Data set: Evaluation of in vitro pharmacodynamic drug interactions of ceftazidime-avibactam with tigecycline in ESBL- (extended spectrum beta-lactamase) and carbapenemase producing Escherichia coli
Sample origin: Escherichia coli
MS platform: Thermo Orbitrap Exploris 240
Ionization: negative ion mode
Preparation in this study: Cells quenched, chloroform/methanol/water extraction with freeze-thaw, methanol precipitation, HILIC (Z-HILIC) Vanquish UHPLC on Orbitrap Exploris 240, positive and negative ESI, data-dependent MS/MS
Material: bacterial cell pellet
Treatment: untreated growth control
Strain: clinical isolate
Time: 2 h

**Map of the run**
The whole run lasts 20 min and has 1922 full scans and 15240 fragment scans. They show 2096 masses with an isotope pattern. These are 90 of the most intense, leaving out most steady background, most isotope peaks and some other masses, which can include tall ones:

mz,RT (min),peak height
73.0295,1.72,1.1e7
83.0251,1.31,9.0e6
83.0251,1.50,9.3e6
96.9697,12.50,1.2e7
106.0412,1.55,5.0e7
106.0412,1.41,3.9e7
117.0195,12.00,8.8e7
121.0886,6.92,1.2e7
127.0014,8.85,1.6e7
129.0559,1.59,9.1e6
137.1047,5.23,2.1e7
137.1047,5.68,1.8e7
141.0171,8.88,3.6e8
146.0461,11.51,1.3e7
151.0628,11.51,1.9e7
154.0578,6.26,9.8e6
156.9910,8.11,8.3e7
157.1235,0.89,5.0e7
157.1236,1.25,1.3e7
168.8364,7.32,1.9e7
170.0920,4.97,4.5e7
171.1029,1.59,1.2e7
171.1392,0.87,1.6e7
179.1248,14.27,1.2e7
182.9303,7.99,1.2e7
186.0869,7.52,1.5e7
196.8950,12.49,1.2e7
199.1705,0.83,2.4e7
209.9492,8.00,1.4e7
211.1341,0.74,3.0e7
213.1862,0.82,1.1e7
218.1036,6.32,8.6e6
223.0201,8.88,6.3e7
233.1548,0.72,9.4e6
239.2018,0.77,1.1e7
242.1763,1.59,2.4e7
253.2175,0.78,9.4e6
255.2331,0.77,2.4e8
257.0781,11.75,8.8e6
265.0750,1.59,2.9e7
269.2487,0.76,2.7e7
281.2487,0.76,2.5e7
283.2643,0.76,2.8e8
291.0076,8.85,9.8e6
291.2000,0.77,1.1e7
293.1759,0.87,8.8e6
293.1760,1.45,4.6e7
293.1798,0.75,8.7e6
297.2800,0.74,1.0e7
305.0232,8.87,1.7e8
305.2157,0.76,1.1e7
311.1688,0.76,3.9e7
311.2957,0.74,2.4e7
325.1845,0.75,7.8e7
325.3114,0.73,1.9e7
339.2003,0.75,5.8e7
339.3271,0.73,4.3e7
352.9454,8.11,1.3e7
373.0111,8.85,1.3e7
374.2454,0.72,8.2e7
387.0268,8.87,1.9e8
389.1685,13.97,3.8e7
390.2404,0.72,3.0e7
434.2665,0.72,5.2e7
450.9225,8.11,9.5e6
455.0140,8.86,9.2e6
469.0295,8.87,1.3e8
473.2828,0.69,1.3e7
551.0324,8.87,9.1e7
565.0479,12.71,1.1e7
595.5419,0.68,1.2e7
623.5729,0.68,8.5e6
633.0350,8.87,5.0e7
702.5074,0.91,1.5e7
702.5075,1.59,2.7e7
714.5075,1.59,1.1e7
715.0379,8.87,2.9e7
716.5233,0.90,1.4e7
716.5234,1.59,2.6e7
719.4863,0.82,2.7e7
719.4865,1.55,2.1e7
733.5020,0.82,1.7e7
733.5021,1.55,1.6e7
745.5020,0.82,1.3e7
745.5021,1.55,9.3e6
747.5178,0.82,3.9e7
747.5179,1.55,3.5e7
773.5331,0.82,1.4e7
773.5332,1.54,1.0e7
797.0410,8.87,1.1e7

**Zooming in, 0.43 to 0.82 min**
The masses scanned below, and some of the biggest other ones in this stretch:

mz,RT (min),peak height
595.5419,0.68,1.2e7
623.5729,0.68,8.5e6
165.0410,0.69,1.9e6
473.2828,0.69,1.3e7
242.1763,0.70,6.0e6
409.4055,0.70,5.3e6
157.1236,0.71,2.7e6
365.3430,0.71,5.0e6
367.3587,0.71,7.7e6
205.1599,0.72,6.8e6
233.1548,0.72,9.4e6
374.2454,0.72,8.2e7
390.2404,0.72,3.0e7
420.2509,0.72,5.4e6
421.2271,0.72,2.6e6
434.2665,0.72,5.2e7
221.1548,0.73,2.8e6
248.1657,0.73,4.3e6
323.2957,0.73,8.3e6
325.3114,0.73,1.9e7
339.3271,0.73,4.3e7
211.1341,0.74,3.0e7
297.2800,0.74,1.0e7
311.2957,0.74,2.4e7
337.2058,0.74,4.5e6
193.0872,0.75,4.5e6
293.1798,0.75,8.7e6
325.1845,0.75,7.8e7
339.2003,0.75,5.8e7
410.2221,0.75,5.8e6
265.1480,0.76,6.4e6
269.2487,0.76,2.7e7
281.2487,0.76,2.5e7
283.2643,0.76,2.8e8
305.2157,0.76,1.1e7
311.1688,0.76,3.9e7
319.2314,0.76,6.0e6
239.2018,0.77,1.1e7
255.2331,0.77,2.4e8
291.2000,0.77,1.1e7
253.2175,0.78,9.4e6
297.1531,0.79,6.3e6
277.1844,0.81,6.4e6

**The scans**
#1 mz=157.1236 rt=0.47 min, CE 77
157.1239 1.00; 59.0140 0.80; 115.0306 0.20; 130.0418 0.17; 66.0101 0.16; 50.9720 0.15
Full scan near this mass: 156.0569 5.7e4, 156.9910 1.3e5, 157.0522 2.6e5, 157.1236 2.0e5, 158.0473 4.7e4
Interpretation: Ion C9H17O2-, likely [M-H]- of C9H18O2; structure open. The spectrum may be mixed.
Peak assignments:
  157.1239 precursor
  59.0140 C2H3O2- (loss of C7H14)
Structure candidates for C9H18O2 [M-H]-, most likely first:
  Heptyl acetate, CCCCCCCOC(C)=O 0.28
  something else 0.72

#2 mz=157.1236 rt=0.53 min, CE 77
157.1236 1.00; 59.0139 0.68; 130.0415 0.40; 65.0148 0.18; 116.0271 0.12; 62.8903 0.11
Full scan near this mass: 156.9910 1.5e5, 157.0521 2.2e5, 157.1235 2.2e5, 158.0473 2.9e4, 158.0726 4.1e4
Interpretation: Ion C9H17O2-, likely [M-H]- of C9H18O2; structure open. The spectrum may be mixed.

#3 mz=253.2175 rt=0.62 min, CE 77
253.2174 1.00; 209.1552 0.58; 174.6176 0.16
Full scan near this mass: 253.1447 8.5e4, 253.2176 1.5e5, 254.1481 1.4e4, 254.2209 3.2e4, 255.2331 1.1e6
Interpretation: Ion C16H29O2-, likely [M-H]- of C16H30O2; structure open. A better scan would help confirm this.
Peak assignments:
  253.2174 precursor
  209.1552 C13H21O2- (loss of C3H8)

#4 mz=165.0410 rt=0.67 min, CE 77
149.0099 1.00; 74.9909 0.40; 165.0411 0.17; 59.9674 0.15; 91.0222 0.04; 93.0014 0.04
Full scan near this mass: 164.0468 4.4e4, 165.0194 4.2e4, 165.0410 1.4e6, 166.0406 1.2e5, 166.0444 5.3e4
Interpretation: Formula candidates: C6H13OS2-, score 0.57. Top candidate: [M-H]- of C6H14OS2. If C6H13OS2-: fragments: 149.0099 C5H9OS2-, 74.9909 C2H3OS-.

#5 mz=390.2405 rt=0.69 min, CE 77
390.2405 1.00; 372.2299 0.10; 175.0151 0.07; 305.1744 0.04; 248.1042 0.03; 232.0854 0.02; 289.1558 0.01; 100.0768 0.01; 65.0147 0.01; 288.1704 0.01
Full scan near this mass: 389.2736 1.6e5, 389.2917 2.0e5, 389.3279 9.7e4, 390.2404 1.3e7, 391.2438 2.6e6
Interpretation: Ion C21H32N3O4-, likely [M-H]- of C21H33N3O4; structure open.
Peak assignments:
  390.2405 precursor
  372.2299 C21H30N3O3- (loss of H2O)
  305.1744 C16H23N3O3-•
  289.1558 C16H21N2O3- (loss of C5H11NO)
  248.1042 C12H14N3O3- (loss of C9H18O)
  232.0854 C12H12N2O3-•
  100.0768 C5H10NO-
  65.0147 C3HN2-
Structure candidates for C21H33N3O4 [M-H]-, most likely first:
  CC(C)(C)C(=O)Nc1cc(NC(=O)C(C)(C)C)c(O)c(NC(=O)C(C)(C)C)c1 (in silico) 0.14
  CC(C)(C)NC(=O)c1cc(NC(=O)C(C)(C)C)c(O)c(NC(=O)C(C)(C)C)c1 0.06
  CC(C)(C)NC(=O)c1cc(NC(=O)C(C)(C)C)cc(NC(=O)C(C)(C)C)c1O 0.03
  something else 0.77

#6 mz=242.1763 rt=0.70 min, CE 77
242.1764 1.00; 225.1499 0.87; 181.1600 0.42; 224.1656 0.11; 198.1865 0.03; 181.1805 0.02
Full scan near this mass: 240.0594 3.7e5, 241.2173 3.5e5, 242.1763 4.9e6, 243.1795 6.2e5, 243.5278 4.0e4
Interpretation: Ion C13H24NO3-, likely [M-H]- of C13H25NO3; structure open. Likely class: Fatty Acyls.
Peak assignments:
  242.1764 precursor
  225.1499 C13H21O3- (loss of NH3)
  224.1656 C13H22NO2- (loss of H2O)
  181.1600 C12H21O- (loss of CH3NO2)
Structure candidates for C13H25NO3 [M-H]-, most likely first:
  13-amino-13-oxotridecanoic acid, NC(=O)CCCCCCCCCCCC(=O)O (in silico) 0.17
  something else 0.83

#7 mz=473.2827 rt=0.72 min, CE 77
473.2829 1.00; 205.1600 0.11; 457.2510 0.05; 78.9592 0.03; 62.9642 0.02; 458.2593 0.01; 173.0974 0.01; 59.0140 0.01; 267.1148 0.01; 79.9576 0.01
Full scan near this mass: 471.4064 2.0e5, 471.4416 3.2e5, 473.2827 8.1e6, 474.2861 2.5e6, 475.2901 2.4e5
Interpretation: Ion C28H42O4P-, likely [M-H]- of C28H43O4P; structure open. Likely class: Organic phosphoric acids and derivatives.
Peak assignments:
  473.2829 precursor
  458.2593 C27H39O4P-•
  457.2510 C27H38O4P- (loss of CH4)
  267.1148 C14H20O3P-
  205.1600 C14H21O-
  173.0974 C12H13O-
  78.9592 O3P-
Structure candidates for C28H43O4P [M-H]-, most likely first:
  bis(2,4-ditert-butylphenyl) hydrogen phosphate, CC(C)(C)c1ccc(OP(=O)(O)Oc2ccc(C(C)(C)C)cc2C(C)(C)C)c(C(C)(C)C)c1 0.46
  bis(3,5-ditert-butyl-4-hydroxyphenyl)phosphinic acid, CC(C)(C)c1cc(P(=O)(O)c2cc(C(C)(C)C)c(O)c(C(C)(C)C)c2)cc(C(C)(C)C)c1O 0.09
  CC(C)(C)CC(C)(C)c1ccc(OP(=O)(O)Oc2ccc(C(C)(C)CC(C)(C)C)cc2)cc1 0.06
  bis(3,5-ditert-butylphenyl) hydrogen phosphate, CC(C)(C)c1cc(OP(=O)(O)Oc2cc(C(C)(C)C)cc(C(C)(C)C)c2)cc(C(C)(C)C)c1 0.03
  something else 0.36

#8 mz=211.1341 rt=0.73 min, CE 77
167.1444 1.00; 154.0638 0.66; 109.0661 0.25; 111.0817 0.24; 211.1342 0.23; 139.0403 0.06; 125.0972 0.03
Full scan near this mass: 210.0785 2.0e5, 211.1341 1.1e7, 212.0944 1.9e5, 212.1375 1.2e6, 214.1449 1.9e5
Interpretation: Ion C12H19O3-, likely [M-H]- of C12H20O3; structure open.
Peak assignments:
  211.1342 precursor
  167.1444 C11H19O- (loss of CO2)
  154.0638 C8H10O3-•
  139.0403 C7H7O3- (loss of C5H12)
  111.0817 C7H11O- (loss of C5H8O2)
  109.0661 C7H9O- (loss of C5H10O2)
Structure candidates for C12H20O3 [M-H]-, most likely first:
  2-tert-butyl-5,5-dimethyl-4-oxohex-2-enoic acid, CC(C)(C)C(=O)C=C(C(=O)O)C(C)(C)C 0.06
  3,3-bis(2-methylpropyl)oxolane-2,5-dione, CC(C)CC1(CC(C)C)CC(=O)OC1=O 0.06
  3,5-ditert-butyl-5-hydroxyfuran-2-one, CC(C)(C)C1=CC(O)(C(C)(C)C)OC1=O 0.06
  3,4-ditert-butyloxolane-2,5-dione, CC(C)(C)C1C(=O)OC(=O)C1C(C)(C)C 0.03
  something else 0.79

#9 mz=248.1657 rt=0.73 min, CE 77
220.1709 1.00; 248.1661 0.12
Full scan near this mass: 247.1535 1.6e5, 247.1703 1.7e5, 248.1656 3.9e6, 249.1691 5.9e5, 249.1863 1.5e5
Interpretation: The ion is C15H22NO2-.
Peak assignments:
  248.1661 precursor
  220.1709 C14H22NO- (loss of CO)

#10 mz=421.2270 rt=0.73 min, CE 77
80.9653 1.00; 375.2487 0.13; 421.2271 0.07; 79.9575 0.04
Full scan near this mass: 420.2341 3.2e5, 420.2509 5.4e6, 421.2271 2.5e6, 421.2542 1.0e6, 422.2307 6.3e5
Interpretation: Ion C20H37O7S-, likely [M-H]- of C20H38O7S; structure open. Likely class: Fatty Acyls.
Peak assignments:
  421.2271 precursor
  80.9653 HO3S-

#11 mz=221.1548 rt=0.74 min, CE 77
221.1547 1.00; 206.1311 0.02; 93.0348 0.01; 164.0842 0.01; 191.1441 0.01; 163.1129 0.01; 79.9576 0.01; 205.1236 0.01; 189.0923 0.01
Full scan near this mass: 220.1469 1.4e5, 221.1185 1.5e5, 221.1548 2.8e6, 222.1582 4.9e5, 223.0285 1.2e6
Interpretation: The ion is C14H21O2-. Likely class: Benzene and substituted derivatives. May be an in-source fragment.
Peak assignments:
  221.1547 precursor
  206.1311 C13H18O2-•
  205.1236 C13H17O2- (loss of CH4)
  191.1441 C13H19O- (loss of CH2O)
  164.0842 C10H12O2-•
  163.1129 C11H15O- (loss of C3H6O)
  93.0348 C6H5O- (loss of C8H16O)

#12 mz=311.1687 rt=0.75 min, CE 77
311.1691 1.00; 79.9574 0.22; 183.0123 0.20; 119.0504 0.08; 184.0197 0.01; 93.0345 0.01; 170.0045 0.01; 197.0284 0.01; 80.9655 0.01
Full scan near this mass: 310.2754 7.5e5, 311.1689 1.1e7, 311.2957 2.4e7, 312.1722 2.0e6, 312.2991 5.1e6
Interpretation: Ion C17H27O3S-, likely [M-H]- of C17H28O3S; structure open. Likely class: Benzene and substituted derivatives.
Peak assignments:
  311.1691 precursor
  183.0123 C8H7O3S- (loss of C9H20)
  119.0504 C8H7O- (loss of C9H20O2S)
  93.0345 C6H5O-
Structure candidates for C17H28O3S [M-H]-, most likely first:
  4-undecan-3-ylbenzenesulfonic acid, CCCCCCCCC(CC)c1ccc(S(=O)(=O)O)cc1 0.14
  4-undecan-2-ylbenzenesulfonic acid, CCCCCCCCCC(C)c1ccc(S(=O)(=O)O)cc1 0.08
  something else 0.78

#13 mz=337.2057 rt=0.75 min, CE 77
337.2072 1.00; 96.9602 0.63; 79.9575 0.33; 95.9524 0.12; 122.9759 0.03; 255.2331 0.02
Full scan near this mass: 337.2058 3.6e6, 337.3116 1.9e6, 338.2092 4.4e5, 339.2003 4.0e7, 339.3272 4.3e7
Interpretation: The ion is C16H33O5S-. Likely class: Organic sulfuric acids and derivatives.
Peak assignments:
  337.2072 precursor
  122.9759 C2H3O4S-
  96.9602 HO4S-

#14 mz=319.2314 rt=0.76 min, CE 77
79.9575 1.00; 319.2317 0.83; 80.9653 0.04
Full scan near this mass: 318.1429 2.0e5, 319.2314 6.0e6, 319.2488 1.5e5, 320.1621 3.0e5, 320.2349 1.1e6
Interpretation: Ion C17H35O3S-, likely [M-H]- of C17H36O3S; structure open.
Peak assignments:
  319.2317 precursor
  80.9653 HO3S-
Structure candidates for C17H36O3S [M-H]-, most likely first:
  heptadecane-1-sulfonic acid, CCCCCCCCCCCCCCCCCS(=O)(=O)O 0.10
  something else 0.90

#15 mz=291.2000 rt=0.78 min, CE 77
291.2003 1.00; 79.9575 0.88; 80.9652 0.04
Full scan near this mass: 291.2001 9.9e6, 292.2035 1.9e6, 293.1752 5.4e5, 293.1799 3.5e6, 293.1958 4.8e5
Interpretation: Ion C15H31O3S-, likely [M-H]- of C15H32O3S; structure open.
Peak assignments:
  291.2003 precursor
  80.9652 HO3S-

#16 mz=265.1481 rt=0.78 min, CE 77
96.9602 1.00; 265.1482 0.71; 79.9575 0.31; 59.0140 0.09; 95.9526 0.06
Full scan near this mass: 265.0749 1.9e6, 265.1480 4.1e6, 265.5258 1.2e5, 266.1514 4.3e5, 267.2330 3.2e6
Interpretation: [M-H]- of C12H26O4S: Dodecyl sulfate, CCCCCCCCCCCCOS(=O)(=O)O, or an isomer much like it. Likely class: Organic sulfuric acids and derivatives.
Peak assignments:
  265.1482 precursor
  96.9602 HO4S- (loss of C12H24)
  59.0140 C2H3O2-

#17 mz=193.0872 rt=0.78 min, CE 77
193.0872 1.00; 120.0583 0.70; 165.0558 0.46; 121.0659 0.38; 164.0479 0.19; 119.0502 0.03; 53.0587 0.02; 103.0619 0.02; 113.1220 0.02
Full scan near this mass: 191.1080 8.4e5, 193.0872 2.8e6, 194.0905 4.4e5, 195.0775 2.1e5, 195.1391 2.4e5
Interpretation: Ion C11H13O3-, likely [M-H]- of C11H14O3; structure open. Likely class: Benzene and substituted derivatives.
Peak assignments:
  193.0872 precursor
  165.0558 C9H9O3- (loss of C2H4)
  164.0479 C9H8O3-•
  121.0659 C8H9O- (loss of C3H4O2)
  120.0583 C8H8O-•
  119.0502 C8H7O- (loss of C3H6O2)

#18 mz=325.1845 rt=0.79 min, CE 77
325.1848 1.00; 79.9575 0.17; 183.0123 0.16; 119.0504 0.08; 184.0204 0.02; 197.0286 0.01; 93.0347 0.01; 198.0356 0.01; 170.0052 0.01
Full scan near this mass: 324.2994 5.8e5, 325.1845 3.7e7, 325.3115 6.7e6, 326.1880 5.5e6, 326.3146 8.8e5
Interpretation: The ion is C18H29O3S-.
Peak assignments:
  325.1848 precursor
  197.0286 C9H9O3S- (loss of C9H20)
  184.0204 C8H8O3S-•
  183.0123 C8H7O3S- (loss of C10H22)
  119.0504 C8H7O-
  93.0347 C6H5O-

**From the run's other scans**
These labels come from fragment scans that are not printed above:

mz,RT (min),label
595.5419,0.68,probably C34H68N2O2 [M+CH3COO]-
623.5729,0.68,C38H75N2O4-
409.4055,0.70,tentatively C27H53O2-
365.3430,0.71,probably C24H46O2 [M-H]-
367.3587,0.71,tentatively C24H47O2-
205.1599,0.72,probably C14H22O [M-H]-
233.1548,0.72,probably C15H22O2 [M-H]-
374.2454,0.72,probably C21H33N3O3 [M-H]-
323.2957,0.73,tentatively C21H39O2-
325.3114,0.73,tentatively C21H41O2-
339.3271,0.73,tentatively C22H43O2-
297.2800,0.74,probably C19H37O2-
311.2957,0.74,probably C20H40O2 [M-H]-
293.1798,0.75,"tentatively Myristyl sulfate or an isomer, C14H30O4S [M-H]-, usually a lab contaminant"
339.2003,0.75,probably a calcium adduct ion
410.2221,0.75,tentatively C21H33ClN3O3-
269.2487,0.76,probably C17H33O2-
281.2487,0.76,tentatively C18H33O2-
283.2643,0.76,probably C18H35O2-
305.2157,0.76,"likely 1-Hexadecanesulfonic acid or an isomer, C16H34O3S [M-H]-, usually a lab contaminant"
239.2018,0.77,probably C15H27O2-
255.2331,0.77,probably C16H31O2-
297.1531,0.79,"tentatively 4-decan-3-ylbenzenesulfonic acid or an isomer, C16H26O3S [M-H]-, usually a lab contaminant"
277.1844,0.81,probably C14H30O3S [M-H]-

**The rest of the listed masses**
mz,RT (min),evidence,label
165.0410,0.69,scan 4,unlabelled
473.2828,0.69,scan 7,probably C28H43O4P [M-H]-
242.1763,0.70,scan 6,probably C13H25NO3 [M-H]-
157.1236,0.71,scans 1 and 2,probably C9H18O2 [M-H]- (the spectrum may be mixed)
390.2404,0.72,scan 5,probably C21H33N3O4 [M-H]-
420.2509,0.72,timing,probably [M+HCOO]- of the molecule that gives 374.2454 (C21H33N3O3)
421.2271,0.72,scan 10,probably C20H38O7S [M-H]-
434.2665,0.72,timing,probably [M+CH3COO]- of the molecule that gives 374.2454 (C21H33N3O3)
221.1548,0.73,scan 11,C14H21O2-
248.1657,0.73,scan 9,C15H22NO2-
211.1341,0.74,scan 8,probably C12H20O3 [M-H]-
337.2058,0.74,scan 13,C16H33O5S-
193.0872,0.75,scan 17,probably C11H14O3 [M-H]-
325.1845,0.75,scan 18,C18H29O3S-
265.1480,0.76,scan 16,"Dodecyl sulfate or an isomer, C12H26O4S [M-H]-, usually a lab contaminant"
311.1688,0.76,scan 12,probably C17H28O3S [M-H]-
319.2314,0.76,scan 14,probably C17H36O3S [M-H]-
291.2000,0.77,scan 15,probably C15H32O3S [M-H]-
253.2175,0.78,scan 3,probably C16H30O2 [M-H]-

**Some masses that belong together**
- At 0.72 min, 3 masses probably come from one molecule, C21H33N3O3: 374.2454 [M-H]-, 420.2509 [M+HCOO]- and 434.2665 [M+CH3COO]-.